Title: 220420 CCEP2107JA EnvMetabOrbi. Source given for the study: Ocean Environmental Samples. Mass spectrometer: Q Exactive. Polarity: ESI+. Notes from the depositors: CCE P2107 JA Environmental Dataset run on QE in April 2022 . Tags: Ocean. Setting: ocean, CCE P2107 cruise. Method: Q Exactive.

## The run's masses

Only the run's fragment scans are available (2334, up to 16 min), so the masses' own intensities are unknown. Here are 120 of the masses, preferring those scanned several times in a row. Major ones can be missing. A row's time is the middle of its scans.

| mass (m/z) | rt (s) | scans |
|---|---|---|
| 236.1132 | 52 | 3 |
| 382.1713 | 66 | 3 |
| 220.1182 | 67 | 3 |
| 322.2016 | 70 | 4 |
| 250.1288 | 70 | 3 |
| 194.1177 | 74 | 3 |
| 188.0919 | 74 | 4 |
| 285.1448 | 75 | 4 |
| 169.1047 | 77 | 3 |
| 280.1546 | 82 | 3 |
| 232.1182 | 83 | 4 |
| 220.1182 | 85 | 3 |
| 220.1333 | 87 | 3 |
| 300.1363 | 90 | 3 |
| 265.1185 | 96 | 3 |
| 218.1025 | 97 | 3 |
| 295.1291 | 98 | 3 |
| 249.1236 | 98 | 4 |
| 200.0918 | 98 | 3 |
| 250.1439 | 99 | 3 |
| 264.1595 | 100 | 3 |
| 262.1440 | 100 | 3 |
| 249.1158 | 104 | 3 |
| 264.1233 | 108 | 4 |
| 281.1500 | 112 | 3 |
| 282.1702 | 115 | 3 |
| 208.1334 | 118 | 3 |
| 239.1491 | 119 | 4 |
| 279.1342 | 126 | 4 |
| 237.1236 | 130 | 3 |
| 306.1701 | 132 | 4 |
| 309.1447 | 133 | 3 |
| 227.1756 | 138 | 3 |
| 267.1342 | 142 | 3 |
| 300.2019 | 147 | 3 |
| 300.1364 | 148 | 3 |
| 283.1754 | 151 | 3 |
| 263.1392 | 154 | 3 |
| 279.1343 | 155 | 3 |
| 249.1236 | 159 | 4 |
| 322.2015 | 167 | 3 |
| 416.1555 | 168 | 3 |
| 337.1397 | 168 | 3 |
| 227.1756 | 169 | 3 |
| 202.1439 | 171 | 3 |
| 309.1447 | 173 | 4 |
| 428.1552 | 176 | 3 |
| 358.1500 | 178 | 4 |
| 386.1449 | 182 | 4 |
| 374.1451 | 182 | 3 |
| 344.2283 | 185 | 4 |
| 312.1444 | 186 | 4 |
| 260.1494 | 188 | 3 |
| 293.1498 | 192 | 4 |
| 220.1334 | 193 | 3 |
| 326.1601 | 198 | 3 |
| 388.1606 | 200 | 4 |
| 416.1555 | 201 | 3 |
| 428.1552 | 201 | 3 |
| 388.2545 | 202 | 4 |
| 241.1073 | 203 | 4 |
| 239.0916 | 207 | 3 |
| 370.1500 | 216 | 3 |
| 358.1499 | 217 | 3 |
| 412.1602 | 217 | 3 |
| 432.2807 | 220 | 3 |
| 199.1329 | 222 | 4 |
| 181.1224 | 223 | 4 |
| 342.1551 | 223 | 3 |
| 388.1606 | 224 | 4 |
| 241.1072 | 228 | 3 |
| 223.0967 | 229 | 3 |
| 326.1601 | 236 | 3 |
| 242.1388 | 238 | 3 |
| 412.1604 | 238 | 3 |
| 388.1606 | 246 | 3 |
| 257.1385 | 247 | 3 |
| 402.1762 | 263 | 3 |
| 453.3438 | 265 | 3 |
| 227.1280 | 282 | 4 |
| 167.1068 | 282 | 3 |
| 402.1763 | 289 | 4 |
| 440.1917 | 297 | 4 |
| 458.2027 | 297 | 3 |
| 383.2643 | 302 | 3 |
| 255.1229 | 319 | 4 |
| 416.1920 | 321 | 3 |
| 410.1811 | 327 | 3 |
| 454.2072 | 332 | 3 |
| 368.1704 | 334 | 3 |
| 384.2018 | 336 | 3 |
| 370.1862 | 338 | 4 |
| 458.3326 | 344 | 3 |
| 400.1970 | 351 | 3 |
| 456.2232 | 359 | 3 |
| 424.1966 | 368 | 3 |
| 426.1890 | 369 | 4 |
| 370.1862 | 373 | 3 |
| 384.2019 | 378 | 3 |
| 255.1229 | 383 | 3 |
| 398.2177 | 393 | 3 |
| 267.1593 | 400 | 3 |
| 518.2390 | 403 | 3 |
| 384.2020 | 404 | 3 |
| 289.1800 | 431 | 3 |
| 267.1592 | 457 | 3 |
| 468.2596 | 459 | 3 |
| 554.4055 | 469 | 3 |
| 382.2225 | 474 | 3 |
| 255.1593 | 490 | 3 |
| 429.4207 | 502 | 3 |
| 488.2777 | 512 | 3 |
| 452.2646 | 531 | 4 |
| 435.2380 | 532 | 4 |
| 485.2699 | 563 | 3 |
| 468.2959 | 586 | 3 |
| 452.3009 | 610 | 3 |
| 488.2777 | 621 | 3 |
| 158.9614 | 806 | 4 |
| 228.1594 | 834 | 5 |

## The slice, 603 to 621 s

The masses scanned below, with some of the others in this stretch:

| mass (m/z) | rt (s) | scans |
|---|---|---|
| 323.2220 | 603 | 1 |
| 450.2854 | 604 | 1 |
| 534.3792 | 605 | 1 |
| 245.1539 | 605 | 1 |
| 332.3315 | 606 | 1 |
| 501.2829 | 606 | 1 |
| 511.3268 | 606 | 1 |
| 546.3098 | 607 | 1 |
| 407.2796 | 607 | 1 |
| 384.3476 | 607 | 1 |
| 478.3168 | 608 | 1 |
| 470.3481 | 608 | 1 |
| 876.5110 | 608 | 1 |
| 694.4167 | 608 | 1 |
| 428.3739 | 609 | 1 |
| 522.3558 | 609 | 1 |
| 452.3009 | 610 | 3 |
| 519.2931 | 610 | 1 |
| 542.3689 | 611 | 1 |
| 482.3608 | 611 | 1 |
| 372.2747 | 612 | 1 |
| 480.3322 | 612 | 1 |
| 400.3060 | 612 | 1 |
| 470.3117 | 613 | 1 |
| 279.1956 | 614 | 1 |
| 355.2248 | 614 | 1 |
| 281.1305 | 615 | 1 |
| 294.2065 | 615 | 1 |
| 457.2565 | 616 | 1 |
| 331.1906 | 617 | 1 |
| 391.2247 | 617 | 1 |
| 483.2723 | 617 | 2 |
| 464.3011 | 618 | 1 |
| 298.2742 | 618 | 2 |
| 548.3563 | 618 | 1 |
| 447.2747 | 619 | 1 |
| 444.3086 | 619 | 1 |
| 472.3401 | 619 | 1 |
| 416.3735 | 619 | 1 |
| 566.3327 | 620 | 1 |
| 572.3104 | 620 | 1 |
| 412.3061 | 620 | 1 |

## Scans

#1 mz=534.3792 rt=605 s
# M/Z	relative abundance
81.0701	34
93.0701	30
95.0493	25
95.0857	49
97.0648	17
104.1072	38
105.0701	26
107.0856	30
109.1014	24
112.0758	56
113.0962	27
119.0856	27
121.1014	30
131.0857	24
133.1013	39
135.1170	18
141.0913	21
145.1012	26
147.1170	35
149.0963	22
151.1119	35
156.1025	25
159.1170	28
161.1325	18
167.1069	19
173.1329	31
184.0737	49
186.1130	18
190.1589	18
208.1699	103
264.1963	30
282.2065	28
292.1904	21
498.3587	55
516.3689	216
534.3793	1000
Composition C31H52NO6+; not identified further.
Peak formulas, by exact mass:
534.3793 = C31H52NO6+ precursor
516.3689 = C31H50NO5+ (H2O lost)
498.3587 = C31H48NO4+ (2 H2O lost)
292.1904 = C17H26NO3+
282.2065 = C16H28NO3+
264.1963 = C16H26NO2+
208.1699 = C13H22NO+
190.1589 = C13H20N+
186.1130 = C9H16NO3+
173.1329 = C13H17+
167.1069 = C10H15O2+
161.1325 = C12H17+
159.1170 = C12H15+
156.1025 = C8H14NO2+
151.1119 = C10H15O+
147.1170 = C11H15+
141.0913 = C8H13O2+
135.1170 = C10H15+
119.0856 = C9H11+
113.0962 = C7H13O+
112.0758 = C6H10NO+
109.1014 = C8H13+
107.0856 = C8H11+
105.0701 = C8H9+
104.1072 = C5H14NO+
97.0648 = C6H9O+
95.0857 = C7H11+
95.0493 = C6H7O+
93.0701 = C7H9+
81.0701 = C6H9+

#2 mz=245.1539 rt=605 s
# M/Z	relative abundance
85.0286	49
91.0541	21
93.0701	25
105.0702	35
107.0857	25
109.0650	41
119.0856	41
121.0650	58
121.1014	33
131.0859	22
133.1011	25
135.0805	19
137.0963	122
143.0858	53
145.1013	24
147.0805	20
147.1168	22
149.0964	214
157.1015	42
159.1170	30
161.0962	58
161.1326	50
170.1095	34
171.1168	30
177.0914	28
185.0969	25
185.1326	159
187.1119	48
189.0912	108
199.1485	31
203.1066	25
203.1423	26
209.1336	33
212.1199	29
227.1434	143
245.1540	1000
Composition C16H21O2+; not identified further.
Peak formulas, by exact mass:
245.1540 = C16H21O2+ precursor
227.1434 = C16H19O+ (H2O lost)
212.1199 = C15H16O+•
209.1336 = C16H17+ (2 H2O lost)
203.1066 = C13H15O2+ (C3H6 lost)
199.1485 = C15H19+ (CH2O2 lost)
189.0912 = C12H13O2+ (C4H8 lost)
187.1119 = C13H15O+ (C3H6O lost)
185.1326 = C14H17+ (C2H4O2 lost)
185.0969 = C13H13O+ (C3H8O lost)
177.0914 = C11H13O2+ (C5H8 lost)
171.1168 = C13H15+ (C3H6O2 lost)
170.1095 = C13H14+•
161.1326 = C12H17+ (C4H4O2 lost)
161.0962 = C11H13O+ (C5H8O lost)
159.1170 = C12H15+ (C4H6O2 lost)
157.1015 = C12H13+ (C4H8O2 lost)
147.1168 = C11H15+ (C5H6O2 lost)
147.0805 = C10H11O+ (C6H10O lost)
143.0858 = C11H11+
137.0963 = C9H13O+
135.0805 = C9H11O+
121.0650 = C8H9O+
119.0856 = C9H11+
109.0650 = C7H9O+
107.0857 = C8H11+
105.0702 = C8H9+
93.0701 = C7H9+
91.0541 = C7H7+
85.0286 = C4H5O2+

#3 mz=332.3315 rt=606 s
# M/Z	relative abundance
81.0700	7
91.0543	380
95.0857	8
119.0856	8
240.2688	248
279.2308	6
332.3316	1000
Composition C23H42N+; not identified further.
Peak formulas, by exact mass:
332.3316 = C23H42N+ precursor
240.2688 = C16H34N+ (C7H8 lost)
91.0543 = C7H7+

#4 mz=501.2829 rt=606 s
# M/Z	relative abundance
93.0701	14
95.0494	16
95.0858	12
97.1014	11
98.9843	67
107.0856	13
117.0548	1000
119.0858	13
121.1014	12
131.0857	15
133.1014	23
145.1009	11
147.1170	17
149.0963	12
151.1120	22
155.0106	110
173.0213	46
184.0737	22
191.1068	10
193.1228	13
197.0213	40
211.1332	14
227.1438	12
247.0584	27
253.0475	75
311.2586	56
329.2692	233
Tentatively the lipid LPG 16:0;O (C22H45O10P, [M+H]+).
Peak formulas, by exact mass:
329.2692 = C19H37O4+
311.2586 = C19H35O3+
253.0475 = C8H14O7P+
197.0213 = C5H10O6P+
173.0213 = C3H10O6P+
155.0106 = C3H8O5P+
117.0548 = C5H9O3+
98.9843 = H4O4P+

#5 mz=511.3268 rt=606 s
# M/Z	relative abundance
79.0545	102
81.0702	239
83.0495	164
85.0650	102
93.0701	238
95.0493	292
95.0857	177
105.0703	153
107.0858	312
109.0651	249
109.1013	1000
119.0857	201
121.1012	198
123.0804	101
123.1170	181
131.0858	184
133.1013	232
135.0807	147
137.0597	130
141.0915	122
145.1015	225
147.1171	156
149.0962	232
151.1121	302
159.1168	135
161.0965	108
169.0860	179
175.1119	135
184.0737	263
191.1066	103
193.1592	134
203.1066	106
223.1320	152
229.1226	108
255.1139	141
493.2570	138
Likely formula C28H46O8 ([M+H]+, ion C28H47O8+).
Peak formulas, by exact mass:
229.1226 = C15H17O2+
203.1066 = C13H15O2+
193.1592 = C13H21O+
191.1066 = C12H15O2+
175.1119 = C12H15O+
169.0860 = C9H13O3+
161.0965 = C11H13O+
159.1168 = C12H15+
151.1121 = C10H15O+
147.1171 = C11H15+
141.0915 = C8H13O2+
137.0597 = C8H9O2+
135.0807 = C9H11O+
123.1170 = C9H15+
123.0804 = C8H11O+
119.0857 = C9H11+
109.1013 = C8H13+
109.0651 = C7H9O+
107.0858 = C8H11+
105.0703 = C8H9+
95.0857 = C7H11+
95.0493 = C6H7O+
93.0701 = C7H9+
85.0650 = C5H9O+
83.0495 = C5H7O+
81.0702 = C6H9+
79.0545 = C6H7+

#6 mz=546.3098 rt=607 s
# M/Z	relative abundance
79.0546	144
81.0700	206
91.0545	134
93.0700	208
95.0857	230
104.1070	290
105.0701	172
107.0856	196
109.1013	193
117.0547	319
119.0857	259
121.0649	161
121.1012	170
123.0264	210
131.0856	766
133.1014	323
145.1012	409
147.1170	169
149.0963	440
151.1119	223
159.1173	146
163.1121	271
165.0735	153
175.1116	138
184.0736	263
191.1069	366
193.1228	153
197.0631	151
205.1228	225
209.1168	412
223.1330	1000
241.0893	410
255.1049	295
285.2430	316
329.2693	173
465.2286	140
Composition C27H48NO8S+; not identified further.
Peak formulas, by exact mass:
329.2693 = C19H37O4+
285.2430 = C17H33O3+
255.1049 = C13H19O3S+
241.0893 = C12H17O3S+
223.1330 = C13H19O3+
209.1168 = C12H17O3+
205.1228 = C13H17O2+
197.0631 = C10H13O2S+
193.1228 = C12H17O2+
191.1069 = C12H15O2+
175.1116 = C12H15O+
165.0735 = C10H13S+
163.1121 = C11H15O+
159.1173 = C12H15+
151.1119 = C10H15O+
147.1170 = C11H15+
123.0264 = C7H7S+
121.0649 = C8H9O+
119.0857 = C9H11+
117.0547 = C5H9O3+
109.1013 = C8H13+
107.0856 = C8H11+
105.0701 = C8H9+
95.0857 = C7H11+
93.0700 = C7H9+
91.0545 = C7H7+
81.0700 = C6H9+
79.0546 = C6H7+

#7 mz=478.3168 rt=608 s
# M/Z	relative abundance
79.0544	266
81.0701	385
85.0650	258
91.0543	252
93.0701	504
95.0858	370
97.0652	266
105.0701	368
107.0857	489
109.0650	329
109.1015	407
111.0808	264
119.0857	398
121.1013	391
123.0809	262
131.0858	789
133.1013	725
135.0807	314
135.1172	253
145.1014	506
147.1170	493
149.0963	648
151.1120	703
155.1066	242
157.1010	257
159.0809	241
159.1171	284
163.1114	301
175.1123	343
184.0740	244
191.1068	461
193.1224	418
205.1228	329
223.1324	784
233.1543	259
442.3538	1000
Composition C27H44NO6+; not identified further.
Peak formulas, by exact mass:
233.1543 = C15H21O2+
223.1324 = C13H19O3+
205.1228 = C13H17O2+
193.1224 = C12H17O2+
191.1068 = C12H15O2+
175.1123 = C12H15O+
163.1114 = C11H15O+
159.1171 = C12H15+
159.0809 = C11H11O+
157.1010 = C12H13+
155.1066 = C9H15O2+
151.1120 = C10H15O+
147.1170 = C11H15+
135.1172 = C10H15+
135.0807 = C9H11O+
123.0809 = C8H11O+
119.0857 = C9H11+
111.0808 = C7H11O+
109.1015 = C8H13+
109.0650 = C7H9O+
107.0857 = C8H11+
105.0701 = C8H9+
97.0652 = C6H9O+
95.0858 = C7H11+
93.0701 = C7H9+
91.0543 = C7H7+
85.0650 = C5H9O+
81.0701 = C6H9+
79.0544 = C6H7+

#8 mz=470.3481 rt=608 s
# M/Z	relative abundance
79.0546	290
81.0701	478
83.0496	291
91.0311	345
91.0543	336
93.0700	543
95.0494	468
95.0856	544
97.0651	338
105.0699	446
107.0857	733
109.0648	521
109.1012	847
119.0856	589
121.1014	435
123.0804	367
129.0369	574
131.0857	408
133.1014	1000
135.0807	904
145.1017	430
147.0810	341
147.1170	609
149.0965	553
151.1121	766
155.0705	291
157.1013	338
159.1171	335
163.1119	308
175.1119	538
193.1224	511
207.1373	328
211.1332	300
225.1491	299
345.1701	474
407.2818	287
Tentative composition C26H48NO6+.
Peak formulas, by exact mass:
225.1491 = C13H21O3+
211.1332 = C12H19O3+
207.1373 = C13H19O2+
193.1224 = C12H17O2+
175.1119 = C12H15O+
163.1119 = C11H15O+
159.1171 = C12H15+
157.1013 = C12H13+
155.0705 = C8H11O3+
151.1121 = C10H15O+
147.1170 = C11H15+
147.0810 = C10H11O+
135.0807 = C9H11O+
123.0804 = C8H11O+
119.0856 = C9H11+
109.1012 = C8H13+
109.0648 = C7H9O+
107.0857 = C8H11+
105.0699 = C8H9+
97.0651 = C6H9O+
95.0856 = C7H11+
95.0494 = C6H7O+
93.0700 = C7H9+
91.0543 = C7H7+
83.0496 = C5H7O+
81.0701 = C6H9+
79.0546 = C6H7+

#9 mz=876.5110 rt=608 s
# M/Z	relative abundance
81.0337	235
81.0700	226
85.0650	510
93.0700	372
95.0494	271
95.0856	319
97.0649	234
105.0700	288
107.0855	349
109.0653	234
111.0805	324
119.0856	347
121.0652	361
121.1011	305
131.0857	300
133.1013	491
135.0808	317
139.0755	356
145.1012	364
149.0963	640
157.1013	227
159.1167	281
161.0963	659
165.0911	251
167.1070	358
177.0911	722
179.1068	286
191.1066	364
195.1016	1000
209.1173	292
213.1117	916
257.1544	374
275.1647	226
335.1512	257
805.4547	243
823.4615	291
Composition C47H74NO14+; not identified further.
Peak formulas, by exact mass:
823.4615 = C47H67O12+ (2 H2O + NH3 lost)
805.4547 = C47H65O11+
335.1512 = C21H21NO3+•
275.1647 = C17H23O3+
257.1544 = C17H21O2+
213.1117 = C11H17O4+
209.1173 = C12H17O3+
195.1016 = C11H15O3+
191.1066 = C12H15O2+
179.1068 = C11H15O2+
177.0911 = C11H13O2+
167.1070 = C10H15O2+
165.0911 = C10H13O2+
161.0963 = C11H13O+
159.1167 = C12H15+
157.1013 = C12H13+
139.0755 = C8H11O2+
135.0808 = C9H11O+
121.0652 = C8H9O+
119.0856 = C9H11+
111.0805 = C7H11O+
109.0653 = C7H9O+
107.0855 = C8H11+
105.0700 = C8H9+
97.0649 = C6H9O+
95.0856 = C7H11+
95.0494 = C6H7O+
93.0700 = C7H9+
85.0650 = C5H9O+
81.0700 = C6H9+
81.0337 = C5H5O+

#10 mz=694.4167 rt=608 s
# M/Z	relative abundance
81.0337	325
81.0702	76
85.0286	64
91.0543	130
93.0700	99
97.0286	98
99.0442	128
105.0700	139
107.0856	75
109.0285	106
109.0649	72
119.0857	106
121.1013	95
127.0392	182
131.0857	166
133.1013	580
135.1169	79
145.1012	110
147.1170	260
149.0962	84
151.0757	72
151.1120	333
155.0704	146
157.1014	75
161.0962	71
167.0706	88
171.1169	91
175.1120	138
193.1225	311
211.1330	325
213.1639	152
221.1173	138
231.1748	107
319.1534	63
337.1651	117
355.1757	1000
Likely formula C37H56O11 ([M+NH4]+, ion C37H60NO11+).
Peak formulas, by exact mass:
355.1757 = C18H27O7+
337.1651 = C18H25O6+
319.1534 = C18H23O5+
231.1748 = C16H23O+
221.1173 = C13H17O3+
213.1639 = C16H21+
211.1330 = C12H19O3+
193.1225 = C12H17O2+
175.1120 = C12H15O+
171.1169 = C13H15+
167.0706 = C9H11O3+
161.0962 = C11H13O+
157.1014 = C12H13+
155.0704 = C8H11O3+
151.1120 = C10H15O+
151.0757 = C9H11O2+
147.1170 = C11H15+
135.1169 = C10H15+
127.0392 = C6H7O3+
119.0857 = C9H11+
109.0649 = C7H9O+
109.0285 = C6H5O2+
107.0856 = C8H11+
105.0700 = C8H9+
99.0442 = C5H7O2+
97.0286 = C5H5O2+
93.0700 = C7H9+
91.0543 = C7H7+
85.0286 = C4H5O2+
81.0702 = C6H9+
81.0337 = C5H5O+

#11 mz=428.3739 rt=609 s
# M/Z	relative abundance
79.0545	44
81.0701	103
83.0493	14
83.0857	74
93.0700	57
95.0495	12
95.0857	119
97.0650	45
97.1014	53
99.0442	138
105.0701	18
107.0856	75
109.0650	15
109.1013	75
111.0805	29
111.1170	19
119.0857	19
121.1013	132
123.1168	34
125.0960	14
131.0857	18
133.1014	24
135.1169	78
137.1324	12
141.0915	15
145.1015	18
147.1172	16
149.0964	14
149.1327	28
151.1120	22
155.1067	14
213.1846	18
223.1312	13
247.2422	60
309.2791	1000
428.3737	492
Composition C25H50NO4+; not identified further.
Peak formulas, by exact mass:
428.3737 = C25H50NO4+ precursor
309.2791 = C20H37O2+
135.1169 = C10H15+
109.1013 = C8H13+
107.0856 = C8H11+
99.0442 = C5H7O2+
97.1014 = C7H13+
97.0650 = C6H9O+
95.0857 = C7H11+
93.0700 = C7H9+
83.0857 = C6H11+
81.0701 = C6H9+
79.0545 = C6H7+

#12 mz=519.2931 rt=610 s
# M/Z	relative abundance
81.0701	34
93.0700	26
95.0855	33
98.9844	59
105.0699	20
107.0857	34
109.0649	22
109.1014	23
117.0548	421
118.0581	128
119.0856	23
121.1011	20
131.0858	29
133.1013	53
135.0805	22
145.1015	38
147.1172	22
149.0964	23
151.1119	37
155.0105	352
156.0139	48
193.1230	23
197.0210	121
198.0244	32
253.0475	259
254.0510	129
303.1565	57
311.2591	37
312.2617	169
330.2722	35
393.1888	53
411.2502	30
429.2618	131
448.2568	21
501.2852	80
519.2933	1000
Likely formula C27H44O8 ([M+Na]+, ion C27H44NaO8+).
Peak formulas, by exact mass:
519.2933 = C27H44NaO8+ precursor
429.2618 = C24H38NaO5+ (C3H6O3 lost)
411.2502 = C24H36NaO4+
393.1888 = C19H30NaO7+
311.2591 = C19H35O3+
303.1565 = C16H24NaO4+
193.1230 = C12H17O2+
151.1119 = C10H15O+
147.1172 = C11H15+
135.0805 = C9H11O+
119.0856 = C9H11+
117.0548 = C5H9O3+
109.1014 = C8H13+
109.0649 = C7H9O+
107.0857 = C8H11+
105.0699 = C8H9+
95.0855 = C7H11+
93.0700 = C7H9+
81.0701 = C6H9+

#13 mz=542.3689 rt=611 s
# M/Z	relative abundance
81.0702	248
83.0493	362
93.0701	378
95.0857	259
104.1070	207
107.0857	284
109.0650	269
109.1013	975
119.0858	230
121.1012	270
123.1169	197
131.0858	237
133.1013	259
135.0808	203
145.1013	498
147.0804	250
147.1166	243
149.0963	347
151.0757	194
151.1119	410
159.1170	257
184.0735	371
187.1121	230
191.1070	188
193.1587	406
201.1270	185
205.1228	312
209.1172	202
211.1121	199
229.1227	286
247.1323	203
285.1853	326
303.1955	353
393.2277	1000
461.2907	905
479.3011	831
Candidate ion formulas, none certain: C29H52NO8+ 0.75. If C29H52NO8+: assigned product ions: 479.3011 C27H43O7+, 461.2907 C27H41O6+, 285.1853 C19H25O2+, 247.1323 C15H19O3+, 229.1227 C15H17O2+, 211.1121 C15H15O+, 209.1172 C12H17O3+, 205.1228 C13H17O2+, 201.1270 C14H17O+, 193.1587 C13H21O+, 191.1070 C12H15O2+, 187.1121 C13H15O+, 159.1170 C12H15+, 151.1119 C10H15O+, 151.0757 C9H11O2+, 147.1166 C11H15+, 147.0804 C10H11O+, 135.0808 C9H11O+, 123.1169 C9H15+, 119.0858 C9H11+, 109.1013 C8H13+, 109.0650 C7H9O+, 107.0857 C8H11+, 104.1070 C5H14NO+, 95.0857 C7H11+, 93.0701 C7H9+, 83.0493 C5H7O+, 81.0702 C6H9+.

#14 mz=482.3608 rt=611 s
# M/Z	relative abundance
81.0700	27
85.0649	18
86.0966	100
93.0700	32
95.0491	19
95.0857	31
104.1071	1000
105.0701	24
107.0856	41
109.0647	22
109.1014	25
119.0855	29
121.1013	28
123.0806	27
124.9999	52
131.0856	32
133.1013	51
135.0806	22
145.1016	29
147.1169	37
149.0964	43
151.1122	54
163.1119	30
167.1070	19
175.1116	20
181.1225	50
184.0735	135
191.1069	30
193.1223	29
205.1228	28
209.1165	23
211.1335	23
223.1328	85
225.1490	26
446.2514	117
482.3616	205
Likely the lipid LPC O-16:0 (C24H52NO6P, [M+H]+).
Peak formulas, by exact mass:
482.3616 = C24H53NO6P+ precursor
223.1328 = C13H19O3+
184.0735 = C5H15NO4P+
181.1225 = C11H17O2+
151.1122 = C10H15O+
124.9999 = C2H6O4P+
107.0856 = C8H11+
104.1071 = C5H14NO+
86.0966 = C5H12N+

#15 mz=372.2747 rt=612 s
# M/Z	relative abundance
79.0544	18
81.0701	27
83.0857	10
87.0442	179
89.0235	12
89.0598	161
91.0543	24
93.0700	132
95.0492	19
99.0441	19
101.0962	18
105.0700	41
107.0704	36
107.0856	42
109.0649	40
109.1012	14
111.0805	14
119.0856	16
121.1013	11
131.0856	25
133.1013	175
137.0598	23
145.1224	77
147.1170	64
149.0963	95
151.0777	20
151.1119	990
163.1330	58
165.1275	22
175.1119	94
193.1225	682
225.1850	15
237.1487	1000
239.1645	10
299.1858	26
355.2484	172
Likely formula C20H34O5 ([M+NH4]+, ion C20H38NO5+).
Peak formulas, by exact mass:
355.2484 = C20H35O5+ (NH3 lost)
193.1225 = C12H17O2+
175.1119 = C12H15O+
163.1330 = C8H19O3+
151.1119 = C10H15O+
147.1170 = C11H15+
145.1224 = C8H17O2+
107.0856 = C8H11+
105.0700 = C8H9+
93.0700 = C7H9+
87.0442 = C4H7O2+
Chance of each structure for C20H34O5 [M+NH4]+:
CCC=CCC1C(=O)CCC1CC(=O)OCCOCCOCCCC (in silico) (0.15)
not listed (0.85)

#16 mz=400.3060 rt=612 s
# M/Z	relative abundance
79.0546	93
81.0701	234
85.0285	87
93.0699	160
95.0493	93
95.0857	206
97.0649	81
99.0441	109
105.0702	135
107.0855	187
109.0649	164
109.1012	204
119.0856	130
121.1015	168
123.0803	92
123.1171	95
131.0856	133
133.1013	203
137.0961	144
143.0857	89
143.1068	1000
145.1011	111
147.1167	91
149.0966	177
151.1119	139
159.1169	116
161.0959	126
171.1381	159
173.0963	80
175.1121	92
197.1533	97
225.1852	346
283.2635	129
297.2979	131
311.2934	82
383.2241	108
Likely formula C22H38O5 ([M+NH4]+, ion C22H42NO5+).
Peak formulas, by exact mass:
283.2635 = C18H35O2+
225.1852 = C14H25O2+
197.1533 = C12H21O2+
175.1121 = C12H15O+
173.0963 = C12H13O+
171.1381 = C10H19O2+
161.0959 = C11H13O+
159.1169 = C12H15+
151.1119 = C10H15O+
147.1167 = C11H15+
143.1068 = C8H15O2+
143.0857 = C11H11+
137.0961 = C9H13O+
123.1171 = C9H15+
123.0803 = C8H11O+
119.0856 = C9H11+
109.1012 = C8H13+
109.0649 = C7H9O+
107.0855 = C8H11+
105.0702 = C8H9+
99.0441 = C5H7O2+
97.0649 = C6H9O+
95.0857 = C7H11+
95.0493 = C6H7O+
93.0699 = C7H9+
85.0285 = C4H5O2+
81.0701 = C6H9+
79.0546 = C6H7+

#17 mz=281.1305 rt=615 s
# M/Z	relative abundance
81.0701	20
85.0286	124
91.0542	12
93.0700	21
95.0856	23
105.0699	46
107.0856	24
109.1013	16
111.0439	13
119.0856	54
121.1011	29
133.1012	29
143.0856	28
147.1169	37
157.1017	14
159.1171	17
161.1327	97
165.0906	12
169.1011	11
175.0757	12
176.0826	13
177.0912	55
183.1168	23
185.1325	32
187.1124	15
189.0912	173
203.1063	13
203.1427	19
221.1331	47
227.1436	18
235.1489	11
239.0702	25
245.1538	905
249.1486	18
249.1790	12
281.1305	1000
Tentative composition C16H22ClO2+.
Peak formulas, by exact mass:
281.1305 = C16H22ClO2+ precursor
245.1538 = C16H21O2+ (HCl lost)
189.0912 = C12H13O2+ (C4H9Cl lost)
177.0912 = C11H13O2+
161.1327 = C12H17+
147.1169 = C11H15+
119.0856 = C9H11+
105.0699 = C8H9+
85.0286 = C4H5O2+
Chance of each structure for C16H21ClO2 [M+H]+:
O=C1C(=O)C2C3CCCCC3CC3C(Cl)CCC1C32 (0.17)
O=C1C(=O)C2C3CCCCC3CC3CCC(Cl)C1C32 (0.11)
O=C1C(=O)C2C3CCCCC3C(Cl)C3CCCC1C32 (0.08)
COc1cccc(OC)c1C1=CC(Cl)CC(C)(C)C1 (0.07)
COc1cc(OC)cc(C2=CC(Cl)CC(C)(C)C2)c1 (0.06)
not listed (0.51)

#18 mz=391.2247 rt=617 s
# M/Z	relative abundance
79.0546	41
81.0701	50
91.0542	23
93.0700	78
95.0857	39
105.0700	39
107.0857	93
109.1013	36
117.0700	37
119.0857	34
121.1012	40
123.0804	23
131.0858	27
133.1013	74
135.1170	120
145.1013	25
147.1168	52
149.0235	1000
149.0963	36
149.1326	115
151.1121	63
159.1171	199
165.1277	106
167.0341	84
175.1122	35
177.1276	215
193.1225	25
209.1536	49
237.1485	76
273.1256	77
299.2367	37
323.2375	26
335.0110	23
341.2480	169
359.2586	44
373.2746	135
Candidate ion formulas, none certain: C19H36O6P+ 0.51. If right, neutral C19H35O6P, [M+H]+. If C19H36O6P+: assigned ions: 273.1256 C13H22O4P+, 237.1485 C14H21O3+, 209.1536 C13H21O2+, 177.1276 C12H17O+, 165.1277 C11H17O+, 159.1171 C12H15+, 151.1121 C10H15O+, 149.1326 C11H17+, 149.0235 C8H5O3+, 147.1168 C11H15+, 135.1170 C10H15+, 107.0857 C8H11+, 93.0700 C7H9+, 81.0701 C6H9+, 79.0546 C6H7+.

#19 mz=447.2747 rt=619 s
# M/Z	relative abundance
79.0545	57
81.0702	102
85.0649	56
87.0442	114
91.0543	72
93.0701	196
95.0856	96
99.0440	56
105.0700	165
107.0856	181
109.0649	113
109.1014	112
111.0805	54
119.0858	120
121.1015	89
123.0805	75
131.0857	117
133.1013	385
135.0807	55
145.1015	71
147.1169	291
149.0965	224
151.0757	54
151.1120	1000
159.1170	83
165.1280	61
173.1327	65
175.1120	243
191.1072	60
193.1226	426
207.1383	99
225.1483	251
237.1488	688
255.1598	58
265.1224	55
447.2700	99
[M+H]+ of C26H38O6; a weak lead is CCC=CCC1C(=O)CCC1CC(=O)OCCOC(=O)CC1CCC(=O)C1CC=CCC or something close to it.
Peak formulas, by exact mass:
447.2700 = C26H39O6+ precursor
255.1598 = C14H23O4+
237.1488 = C14H21O3+
225.1483 = C13H21O3+
207.1383 = C13H19O2+
193.1226 = C12H17O2+
191.1072 = C12H15O2+
175.1120 = C12H15O+
173.1327 = C13H17+
165.1280 = C11H17O+
159.1170 = C12H15+
151.1120 = C10H15O+
151.0757 = C9H11O2+
147.1169 = C11H15+
135.0807 = C9H11O+
123.0805 = C8H11O+
119.0858 = C9H11+
111.0805 = C7H11O+
109.1014 = C8H13+
109.0649 = C7H9O+
107.0856 = C8H11+
105.0700 = C8H9+
99.0440 = C5H7O2+
95.0856 = C7H11+
93.0701 = C7H9+
91.0543 = C7H7+
87.0442 = C4H7O2+
85.0649 = C5H9O+
81.0702 = C6H9+
79.0545 = C6H7+
Chance of each structure for C26H38O6 [M+H]+:
CCC=CCC1C(=O)CCC1CC(=O)OCCOC(=O)CC1CCC(=O)C1CC=CCC (0.29)
not listed (0.71)

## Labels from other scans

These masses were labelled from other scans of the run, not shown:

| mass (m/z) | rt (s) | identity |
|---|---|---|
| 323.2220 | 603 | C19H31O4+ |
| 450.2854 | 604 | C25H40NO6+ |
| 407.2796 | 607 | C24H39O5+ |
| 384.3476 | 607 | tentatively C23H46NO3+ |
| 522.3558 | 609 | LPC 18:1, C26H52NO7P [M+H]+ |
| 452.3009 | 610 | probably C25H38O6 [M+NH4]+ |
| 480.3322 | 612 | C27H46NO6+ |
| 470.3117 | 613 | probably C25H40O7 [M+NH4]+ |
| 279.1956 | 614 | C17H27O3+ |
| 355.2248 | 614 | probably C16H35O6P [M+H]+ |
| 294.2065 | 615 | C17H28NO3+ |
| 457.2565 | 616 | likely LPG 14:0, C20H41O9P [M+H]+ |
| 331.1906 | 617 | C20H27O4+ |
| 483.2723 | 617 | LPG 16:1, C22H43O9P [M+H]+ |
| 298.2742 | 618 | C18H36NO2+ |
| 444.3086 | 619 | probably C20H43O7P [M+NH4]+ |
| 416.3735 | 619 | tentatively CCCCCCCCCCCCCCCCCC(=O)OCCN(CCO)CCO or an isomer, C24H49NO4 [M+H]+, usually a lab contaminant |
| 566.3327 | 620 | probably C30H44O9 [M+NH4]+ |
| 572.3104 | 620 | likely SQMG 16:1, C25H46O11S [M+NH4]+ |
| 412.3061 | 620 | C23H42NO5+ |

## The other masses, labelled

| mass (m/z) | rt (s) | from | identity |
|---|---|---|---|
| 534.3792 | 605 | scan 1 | C31H52NO6+ |
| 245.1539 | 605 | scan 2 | C16H21O2+ |
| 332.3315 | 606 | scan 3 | C23H42N+ |
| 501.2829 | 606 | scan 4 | tentatively LPG 16:0;O, C22H45O10P [M+H]+ |
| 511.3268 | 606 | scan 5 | probably C28H46O8 [M+H]+ |
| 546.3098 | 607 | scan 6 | C27H48NO8S+ |
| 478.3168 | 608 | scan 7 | C27H44NO6+ |
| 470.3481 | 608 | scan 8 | tentatively C26H48NO6+ |
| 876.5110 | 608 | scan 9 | C47H74NO14+ |
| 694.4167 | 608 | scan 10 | probably C37H56O11 [M+NH4]+ |
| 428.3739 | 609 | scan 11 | C25H50NO4+ |
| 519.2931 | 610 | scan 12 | probably C27H44O8 [M+Na]+ |
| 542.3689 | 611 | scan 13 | unknown |
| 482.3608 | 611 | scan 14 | likely LPC O-16:0, C24H52NO6P [M+H]+ |
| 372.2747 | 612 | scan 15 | probably C20H34O5 [M+NH4]+ |
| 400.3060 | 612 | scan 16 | probably C22H38O5 [M+NH4]+ |
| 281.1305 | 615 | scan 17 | tentatively C16H22ClO2+ |
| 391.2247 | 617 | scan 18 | unknown |
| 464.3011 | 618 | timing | probably [M+NH4]+ of the molecule that gives 447.2747 (C26H38O6) |
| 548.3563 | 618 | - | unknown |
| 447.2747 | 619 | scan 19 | tentatively CCC=CCC1C(=O)CCC1CC(=O)OCCOC(=O)CC1CCC(=O)C1CC=CCC or an isomer, C26H38O6 [M+H]+ |
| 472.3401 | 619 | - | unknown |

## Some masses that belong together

- At 619 s, 2 masses probably come from one molecule, tentatively CCC=CCC1C(=O)CCC1CC(=O)OCCOC(=O)CC1CCC(=O)C1CC=CCC or an isomer (C26H38O6): 447.2747 [M+H]+ and 464.3011 [M+NH4]+.